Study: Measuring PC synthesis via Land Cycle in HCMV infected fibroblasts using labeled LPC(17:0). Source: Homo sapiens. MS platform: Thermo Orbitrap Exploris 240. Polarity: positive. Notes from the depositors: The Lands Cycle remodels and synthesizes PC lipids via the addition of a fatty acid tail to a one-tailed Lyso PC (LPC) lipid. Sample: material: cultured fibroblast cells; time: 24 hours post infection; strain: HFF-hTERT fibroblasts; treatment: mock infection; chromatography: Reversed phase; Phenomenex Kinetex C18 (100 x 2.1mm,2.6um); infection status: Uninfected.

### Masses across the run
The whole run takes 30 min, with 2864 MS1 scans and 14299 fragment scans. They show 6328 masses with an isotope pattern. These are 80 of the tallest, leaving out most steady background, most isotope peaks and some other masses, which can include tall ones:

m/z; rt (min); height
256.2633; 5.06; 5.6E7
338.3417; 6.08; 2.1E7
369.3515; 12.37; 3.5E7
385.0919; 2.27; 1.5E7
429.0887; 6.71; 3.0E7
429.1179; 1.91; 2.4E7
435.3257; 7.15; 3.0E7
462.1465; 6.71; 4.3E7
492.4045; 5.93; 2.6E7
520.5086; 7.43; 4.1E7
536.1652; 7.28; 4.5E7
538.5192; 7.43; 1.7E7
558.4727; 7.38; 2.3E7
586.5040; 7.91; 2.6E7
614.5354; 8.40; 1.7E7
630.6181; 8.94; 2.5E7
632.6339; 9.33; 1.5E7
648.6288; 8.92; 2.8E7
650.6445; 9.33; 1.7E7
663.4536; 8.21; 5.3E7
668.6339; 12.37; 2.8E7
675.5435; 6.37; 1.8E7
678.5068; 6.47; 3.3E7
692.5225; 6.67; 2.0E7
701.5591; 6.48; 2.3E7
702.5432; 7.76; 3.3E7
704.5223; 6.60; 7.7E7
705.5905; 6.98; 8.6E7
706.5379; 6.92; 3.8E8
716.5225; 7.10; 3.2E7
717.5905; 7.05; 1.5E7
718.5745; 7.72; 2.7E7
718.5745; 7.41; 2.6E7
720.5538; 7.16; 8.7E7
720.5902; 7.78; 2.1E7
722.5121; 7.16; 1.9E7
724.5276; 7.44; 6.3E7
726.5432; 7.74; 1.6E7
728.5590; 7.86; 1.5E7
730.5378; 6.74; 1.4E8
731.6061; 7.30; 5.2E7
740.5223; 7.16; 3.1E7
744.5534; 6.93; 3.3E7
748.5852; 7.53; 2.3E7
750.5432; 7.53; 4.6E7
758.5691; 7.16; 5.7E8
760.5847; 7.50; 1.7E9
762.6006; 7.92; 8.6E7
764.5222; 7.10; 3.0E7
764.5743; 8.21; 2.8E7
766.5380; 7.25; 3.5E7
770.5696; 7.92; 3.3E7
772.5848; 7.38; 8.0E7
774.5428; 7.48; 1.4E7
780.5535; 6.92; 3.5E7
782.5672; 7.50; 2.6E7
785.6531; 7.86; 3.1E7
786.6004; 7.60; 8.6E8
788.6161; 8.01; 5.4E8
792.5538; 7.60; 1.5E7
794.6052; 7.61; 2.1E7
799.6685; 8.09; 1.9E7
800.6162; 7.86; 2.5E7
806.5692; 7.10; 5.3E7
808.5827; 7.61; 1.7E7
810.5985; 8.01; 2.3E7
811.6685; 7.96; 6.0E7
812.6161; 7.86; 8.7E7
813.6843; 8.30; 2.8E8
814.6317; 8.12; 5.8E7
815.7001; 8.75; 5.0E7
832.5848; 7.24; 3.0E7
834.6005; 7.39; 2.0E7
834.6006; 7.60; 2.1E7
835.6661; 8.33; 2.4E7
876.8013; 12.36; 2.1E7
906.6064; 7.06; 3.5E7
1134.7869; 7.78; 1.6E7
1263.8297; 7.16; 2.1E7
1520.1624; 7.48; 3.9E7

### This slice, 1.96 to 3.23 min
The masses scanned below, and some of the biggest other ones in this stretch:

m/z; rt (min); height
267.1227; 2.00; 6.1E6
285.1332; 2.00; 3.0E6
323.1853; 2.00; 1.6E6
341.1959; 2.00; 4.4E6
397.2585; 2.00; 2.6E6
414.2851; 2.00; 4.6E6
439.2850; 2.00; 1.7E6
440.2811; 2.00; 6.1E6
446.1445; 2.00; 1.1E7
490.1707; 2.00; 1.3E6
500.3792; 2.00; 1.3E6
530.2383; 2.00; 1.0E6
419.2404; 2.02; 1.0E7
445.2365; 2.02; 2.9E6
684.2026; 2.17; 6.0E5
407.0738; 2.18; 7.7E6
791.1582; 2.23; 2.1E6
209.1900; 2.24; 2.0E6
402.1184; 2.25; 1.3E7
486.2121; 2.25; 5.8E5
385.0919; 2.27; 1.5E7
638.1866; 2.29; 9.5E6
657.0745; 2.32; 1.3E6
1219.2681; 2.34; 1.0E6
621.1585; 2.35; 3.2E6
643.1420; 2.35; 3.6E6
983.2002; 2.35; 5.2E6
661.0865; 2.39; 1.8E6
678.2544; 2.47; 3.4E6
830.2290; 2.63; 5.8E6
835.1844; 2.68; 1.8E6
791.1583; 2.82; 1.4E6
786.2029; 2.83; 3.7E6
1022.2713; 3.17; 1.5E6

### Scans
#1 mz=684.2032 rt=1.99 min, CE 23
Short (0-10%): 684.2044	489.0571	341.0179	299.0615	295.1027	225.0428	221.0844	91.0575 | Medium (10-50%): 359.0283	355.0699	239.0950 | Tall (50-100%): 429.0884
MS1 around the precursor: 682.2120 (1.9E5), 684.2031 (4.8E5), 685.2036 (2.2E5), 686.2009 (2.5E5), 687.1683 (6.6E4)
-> Reads as siloxane background ion.

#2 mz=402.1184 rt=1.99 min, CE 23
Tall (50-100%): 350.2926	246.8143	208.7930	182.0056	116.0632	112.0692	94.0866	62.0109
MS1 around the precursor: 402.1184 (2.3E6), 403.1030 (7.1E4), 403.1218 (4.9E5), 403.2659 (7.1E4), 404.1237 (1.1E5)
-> Ion formula probably C20H20NO8+. This ion alone may not settle the call. Much of the strong signal is not assigned to this ion.

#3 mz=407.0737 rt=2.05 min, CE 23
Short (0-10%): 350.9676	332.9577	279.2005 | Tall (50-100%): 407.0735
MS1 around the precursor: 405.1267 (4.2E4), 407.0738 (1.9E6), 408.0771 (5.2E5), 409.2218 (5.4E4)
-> Appears at about the same time as scan 2, and the two masses fit one molecule, C20H16O8, as [M+NH4]+ there and [M+Na]+ here. So this ion is probably C20H16NaO8+.

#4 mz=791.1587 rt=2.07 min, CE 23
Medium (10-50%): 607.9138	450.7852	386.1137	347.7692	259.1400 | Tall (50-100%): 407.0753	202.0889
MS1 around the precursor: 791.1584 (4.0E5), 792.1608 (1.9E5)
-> Ion formula probably C40H32NaO16+. This ion alone may not settle the call. Much of the strong signal is not assigned to this ion.

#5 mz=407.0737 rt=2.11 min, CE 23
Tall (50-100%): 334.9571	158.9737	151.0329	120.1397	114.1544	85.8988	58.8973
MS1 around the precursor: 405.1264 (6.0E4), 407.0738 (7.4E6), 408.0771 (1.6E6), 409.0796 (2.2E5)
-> Comes out with scan 2, and the two masses fit one molecule, C20H16O8, as [M+NH4]+ there and [M+Na]+ here. So this ion is probably C20H16NaO8+.

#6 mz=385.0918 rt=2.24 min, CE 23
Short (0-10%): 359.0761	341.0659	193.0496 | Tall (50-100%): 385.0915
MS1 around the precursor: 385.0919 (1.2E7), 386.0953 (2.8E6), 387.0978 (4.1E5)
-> This mass peaks at the same time as that of scan 2, and together they fit one molecule, C20H16O8, as [M+NH4]+ there and [M+H]+ here. Tentatively O=C1OCCOC(=O)c2ccc(cc2)C(=O)OCCOC(=O)c2ccc1cc2 (C20H16O8, [M+H]+).
Peak assignments:
193.0496: C10H9O4+
341.0659: C18H13O7+ loss of C2H4O
359.0761: C18H15O8+ loss of C2H2
385.0915: C20H17O8+ (precursor)
Possible structures for C20H16O8 [M+H]+ (probability):
O=C1OCCOC(=O)c2ccc(cc2)C(=O)OCCOC(=O)c2ccc1cc2 0.63
O=C1OCCOC(=O)c2cccc(c2)C(=O)OCCOC(=O)c2cccc1c2 0.05
not listed 0.32

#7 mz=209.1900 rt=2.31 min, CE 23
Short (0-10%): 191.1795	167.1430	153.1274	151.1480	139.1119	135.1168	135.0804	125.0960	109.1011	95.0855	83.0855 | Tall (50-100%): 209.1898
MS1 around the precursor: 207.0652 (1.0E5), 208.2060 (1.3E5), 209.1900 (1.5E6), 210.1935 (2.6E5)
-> Ion formula C14H25O+; adduct and structure open.
Peak assignments:
83.0855: C6H11+
95.0855: C7H11+
109.1011: C8H13+
125.0960: C8H13O+ loss of C6H12
135.1168: C10H15+ loss of C4H10O
139.1119: C9H15O+ loss of C5H10
151.1480: C11H19+ loss of C3H6O
153.1274: C10H17O+ loss of C4H8
167.1430: C11H19O+ loss of C3H6
191.1795: C14H23+ loss of H2O
209.1898: C14H25O+ (precursor)

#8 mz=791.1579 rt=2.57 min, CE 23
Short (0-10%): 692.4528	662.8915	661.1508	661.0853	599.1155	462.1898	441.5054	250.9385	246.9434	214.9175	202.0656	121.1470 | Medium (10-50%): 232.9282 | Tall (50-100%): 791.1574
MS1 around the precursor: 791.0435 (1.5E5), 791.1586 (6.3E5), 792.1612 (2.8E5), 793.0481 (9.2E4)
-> Ion formula probably C40H32NaO16+. This ion alone may not settle the call.

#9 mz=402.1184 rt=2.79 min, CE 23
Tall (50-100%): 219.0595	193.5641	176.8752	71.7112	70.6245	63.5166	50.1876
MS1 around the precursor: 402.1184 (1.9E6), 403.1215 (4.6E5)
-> This mass peaks at the same time as that of scan 6, and together they fit one molecule, C20H16O8, as [M+H]+ there and [M+NH4]+ here. So this ion is probably C20H20NO8+.

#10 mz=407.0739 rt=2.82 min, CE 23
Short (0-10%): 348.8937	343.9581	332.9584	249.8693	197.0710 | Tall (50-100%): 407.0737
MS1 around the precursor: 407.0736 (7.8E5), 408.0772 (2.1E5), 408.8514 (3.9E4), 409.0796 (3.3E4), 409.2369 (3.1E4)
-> This mass peaks at the same time as that of scan 6, and the two masses fit one molecule, C20H16O8, as [M+H]+ there and [M+Na]+ here. So this ion is probably C20H16NaO8+.

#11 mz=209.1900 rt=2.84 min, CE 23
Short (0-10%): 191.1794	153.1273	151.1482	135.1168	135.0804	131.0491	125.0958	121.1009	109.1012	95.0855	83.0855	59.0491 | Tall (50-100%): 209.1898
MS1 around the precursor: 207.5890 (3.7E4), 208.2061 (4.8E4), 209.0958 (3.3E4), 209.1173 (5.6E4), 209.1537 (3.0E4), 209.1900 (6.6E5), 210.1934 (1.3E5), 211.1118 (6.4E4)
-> Ion formula C14H25O+; adduct and structure open.
Peak assignments:
59.0491: C3H7O+
83.0855: C6H11+
95.0855: C7H11+
109.1012: C8H13+
121.1009: C9H13+ loss of C5H12O
125.0958: C8H13O+ loss of C6H12
135.1168: C10H15+ loss of C4H10O
151.1482: C11H19+ loss of C3H6O
153.1273: C10H17O+ loss of C4H8
191.1794: C14H23+ loss of H2O
209.1898: C14H25O+ (precursor)

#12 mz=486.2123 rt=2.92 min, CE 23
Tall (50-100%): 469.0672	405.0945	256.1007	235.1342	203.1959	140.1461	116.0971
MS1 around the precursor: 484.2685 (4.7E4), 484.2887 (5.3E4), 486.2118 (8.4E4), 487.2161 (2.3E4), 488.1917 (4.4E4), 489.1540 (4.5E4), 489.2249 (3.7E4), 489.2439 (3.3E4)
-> Ion formula probably C26H32NO8+. This ion alone may not settle the call. Much of the strong signal is not assigned to this ion.

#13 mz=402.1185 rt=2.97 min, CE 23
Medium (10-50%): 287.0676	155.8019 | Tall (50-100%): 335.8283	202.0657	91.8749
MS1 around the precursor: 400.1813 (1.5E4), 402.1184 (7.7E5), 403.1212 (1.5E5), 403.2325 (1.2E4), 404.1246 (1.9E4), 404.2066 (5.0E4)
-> This mass peaks at the same time as that of scan 6, and together they fit one molecule, C20H16O8, as [M+H]+ there and [M+NH4]+ here. The ion is then C20H20NO8+.

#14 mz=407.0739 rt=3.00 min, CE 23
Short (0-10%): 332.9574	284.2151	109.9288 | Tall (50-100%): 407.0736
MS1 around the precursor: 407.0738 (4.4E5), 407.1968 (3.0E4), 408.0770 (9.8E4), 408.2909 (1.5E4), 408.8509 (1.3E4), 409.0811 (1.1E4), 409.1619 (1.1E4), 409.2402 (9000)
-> This mass peaks at the same time as that of scan 6, and together they fit one molecule, C20H16O8, as [M+H]+ there and [M+Na]+ here. So this ion is probably C20H16NaO8+.

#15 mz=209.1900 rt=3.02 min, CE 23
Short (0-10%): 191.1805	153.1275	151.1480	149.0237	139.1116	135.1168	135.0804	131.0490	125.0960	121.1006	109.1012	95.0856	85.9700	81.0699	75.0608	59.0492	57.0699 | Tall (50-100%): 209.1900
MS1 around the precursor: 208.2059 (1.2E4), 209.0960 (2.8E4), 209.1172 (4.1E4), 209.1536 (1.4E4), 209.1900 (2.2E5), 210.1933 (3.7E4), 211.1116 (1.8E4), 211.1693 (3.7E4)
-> Ion formula C14H25O+; adduct and structure open.

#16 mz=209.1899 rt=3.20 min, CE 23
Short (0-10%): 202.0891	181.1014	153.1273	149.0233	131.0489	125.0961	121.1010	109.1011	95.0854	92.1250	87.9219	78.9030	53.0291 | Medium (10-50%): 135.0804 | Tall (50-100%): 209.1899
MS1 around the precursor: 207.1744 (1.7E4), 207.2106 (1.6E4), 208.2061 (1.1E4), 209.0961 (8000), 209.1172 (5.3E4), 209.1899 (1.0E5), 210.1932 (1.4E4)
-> Likely formula C14H24O ([M+H]+, ion C14H25O+).

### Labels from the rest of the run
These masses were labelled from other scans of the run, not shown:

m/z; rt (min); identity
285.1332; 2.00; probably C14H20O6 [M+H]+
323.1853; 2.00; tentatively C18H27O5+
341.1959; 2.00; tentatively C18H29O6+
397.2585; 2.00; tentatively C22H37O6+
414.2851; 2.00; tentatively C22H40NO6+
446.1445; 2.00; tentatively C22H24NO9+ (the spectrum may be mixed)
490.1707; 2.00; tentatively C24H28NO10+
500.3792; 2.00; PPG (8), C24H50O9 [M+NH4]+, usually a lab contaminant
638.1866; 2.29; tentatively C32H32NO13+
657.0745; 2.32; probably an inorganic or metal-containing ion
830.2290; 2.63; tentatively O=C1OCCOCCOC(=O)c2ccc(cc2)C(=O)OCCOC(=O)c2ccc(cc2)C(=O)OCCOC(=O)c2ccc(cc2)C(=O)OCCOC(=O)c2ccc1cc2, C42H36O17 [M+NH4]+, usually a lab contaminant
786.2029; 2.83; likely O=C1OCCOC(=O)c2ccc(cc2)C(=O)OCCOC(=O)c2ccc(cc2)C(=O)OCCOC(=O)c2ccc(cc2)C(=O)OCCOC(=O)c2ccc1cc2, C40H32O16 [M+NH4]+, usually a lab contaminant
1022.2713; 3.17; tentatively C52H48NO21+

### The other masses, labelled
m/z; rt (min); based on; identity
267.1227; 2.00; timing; probably [M+H-H2O]+ of the molecule that gives 285.1332 (C14H20O6)
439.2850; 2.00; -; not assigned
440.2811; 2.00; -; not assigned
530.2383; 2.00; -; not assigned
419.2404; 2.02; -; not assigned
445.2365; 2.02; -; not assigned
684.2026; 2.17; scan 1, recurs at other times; probably a siloxane background ion (perhaps background, or a peak's tail)
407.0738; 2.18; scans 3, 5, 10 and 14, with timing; probably [M+Na]+ of the molecule that gives 385.0919 (C20H16O8), usually a lab contaminant
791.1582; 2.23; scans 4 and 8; tentatively C40H32NaO16+ (the spectrum may be mixed)
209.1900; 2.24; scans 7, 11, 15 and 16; probably C14H24O [M+H]+
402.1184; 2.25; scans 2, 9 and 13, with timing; probably [M+NH4]+ of the molecule that gives 385.0919 (C20H16O8), usually a lab contaminant
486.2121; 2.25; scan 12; tentatively C26H32NO8+ (the spectrum may be mixed)
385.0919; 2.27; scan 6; tentatively O=C1OCCOC(=O)c2ccc(cc2)C(=O)OCCOC(=O)c2ccc1cc2, C20H16O8 [M+H]+, usually a lab contaminant
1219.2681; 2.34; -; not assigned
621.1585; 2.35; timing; probably [M+H]+ of the molecule that gives 638.1866 (tentatively C32H28O13)
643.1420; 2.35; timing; probably [M+Na]+ of the molecule that gives 638.1866 (tentatively C32H28O13)
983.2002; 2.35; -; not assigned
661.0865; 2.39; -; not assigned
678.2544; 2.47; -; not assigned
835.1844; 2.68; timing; probably [M+Na]+ of the molecule that gives 830.2290 (C42H36O17), usually a lab contaminant
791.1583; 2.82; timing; probably [M+Na]+ of the molecule that gives 786.2029 (C40H32O16), usually a lab contaminant

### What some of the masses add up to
- At 2.00 min, 2 masses probably come from one molecule, C14H20O6: 285.1332 [M+H]+ and 267.1227 [M+H-H2O]+.
- At 2.27 min, 3 masses probably come from one molecule, tentatively O=C1OCCOC(=O)c2ccc(cc2)C(=O)OCCOC(=O)c2ccc1cc2 (C20H16O8), usually a lab contaminant: 385.0919 [M+H]+, 407.0738 [M+Na]+ and 402.1184 [M+NH4]+.
- At 2.29 min, 3 masses probably come from one molecule, C32H28O13: 638.1866 [M+NH4]+, 621.1585 [M+H]+ and 643.1420 [M+Na]+.
- At 2.63 min, 2 masses probably come from one molecule, tentatively O=C1OCCOCCOC(=O)c2ccc(cc2)C(=O)OCCOC(=O)c2ccc(cc2)C(=O)OCCOC(=O)c2ccc(cc2)C(=O)OCCOC(=O)c2ccc1cc2 (C42H36O17), usually a lab contaminant: 830.2290 [M+NH4]+ and 835.1844 [M+Na]+.
- At 2.83 min, 2 masses probably come from one molecule, likely O=C1OCCOC(=O)c2ccc(cc2)C(=O)OCCOC(=O)c2ccc(cc2)C(=O)OCCOC(=O)c2ccc(cc2)C(=O)OCCOC(=O)c2ccc1cc2 (C40H32O16), usually a lab contaminant: 786.2029 [M+NH4]+ and 791.1583 [M+Na]+.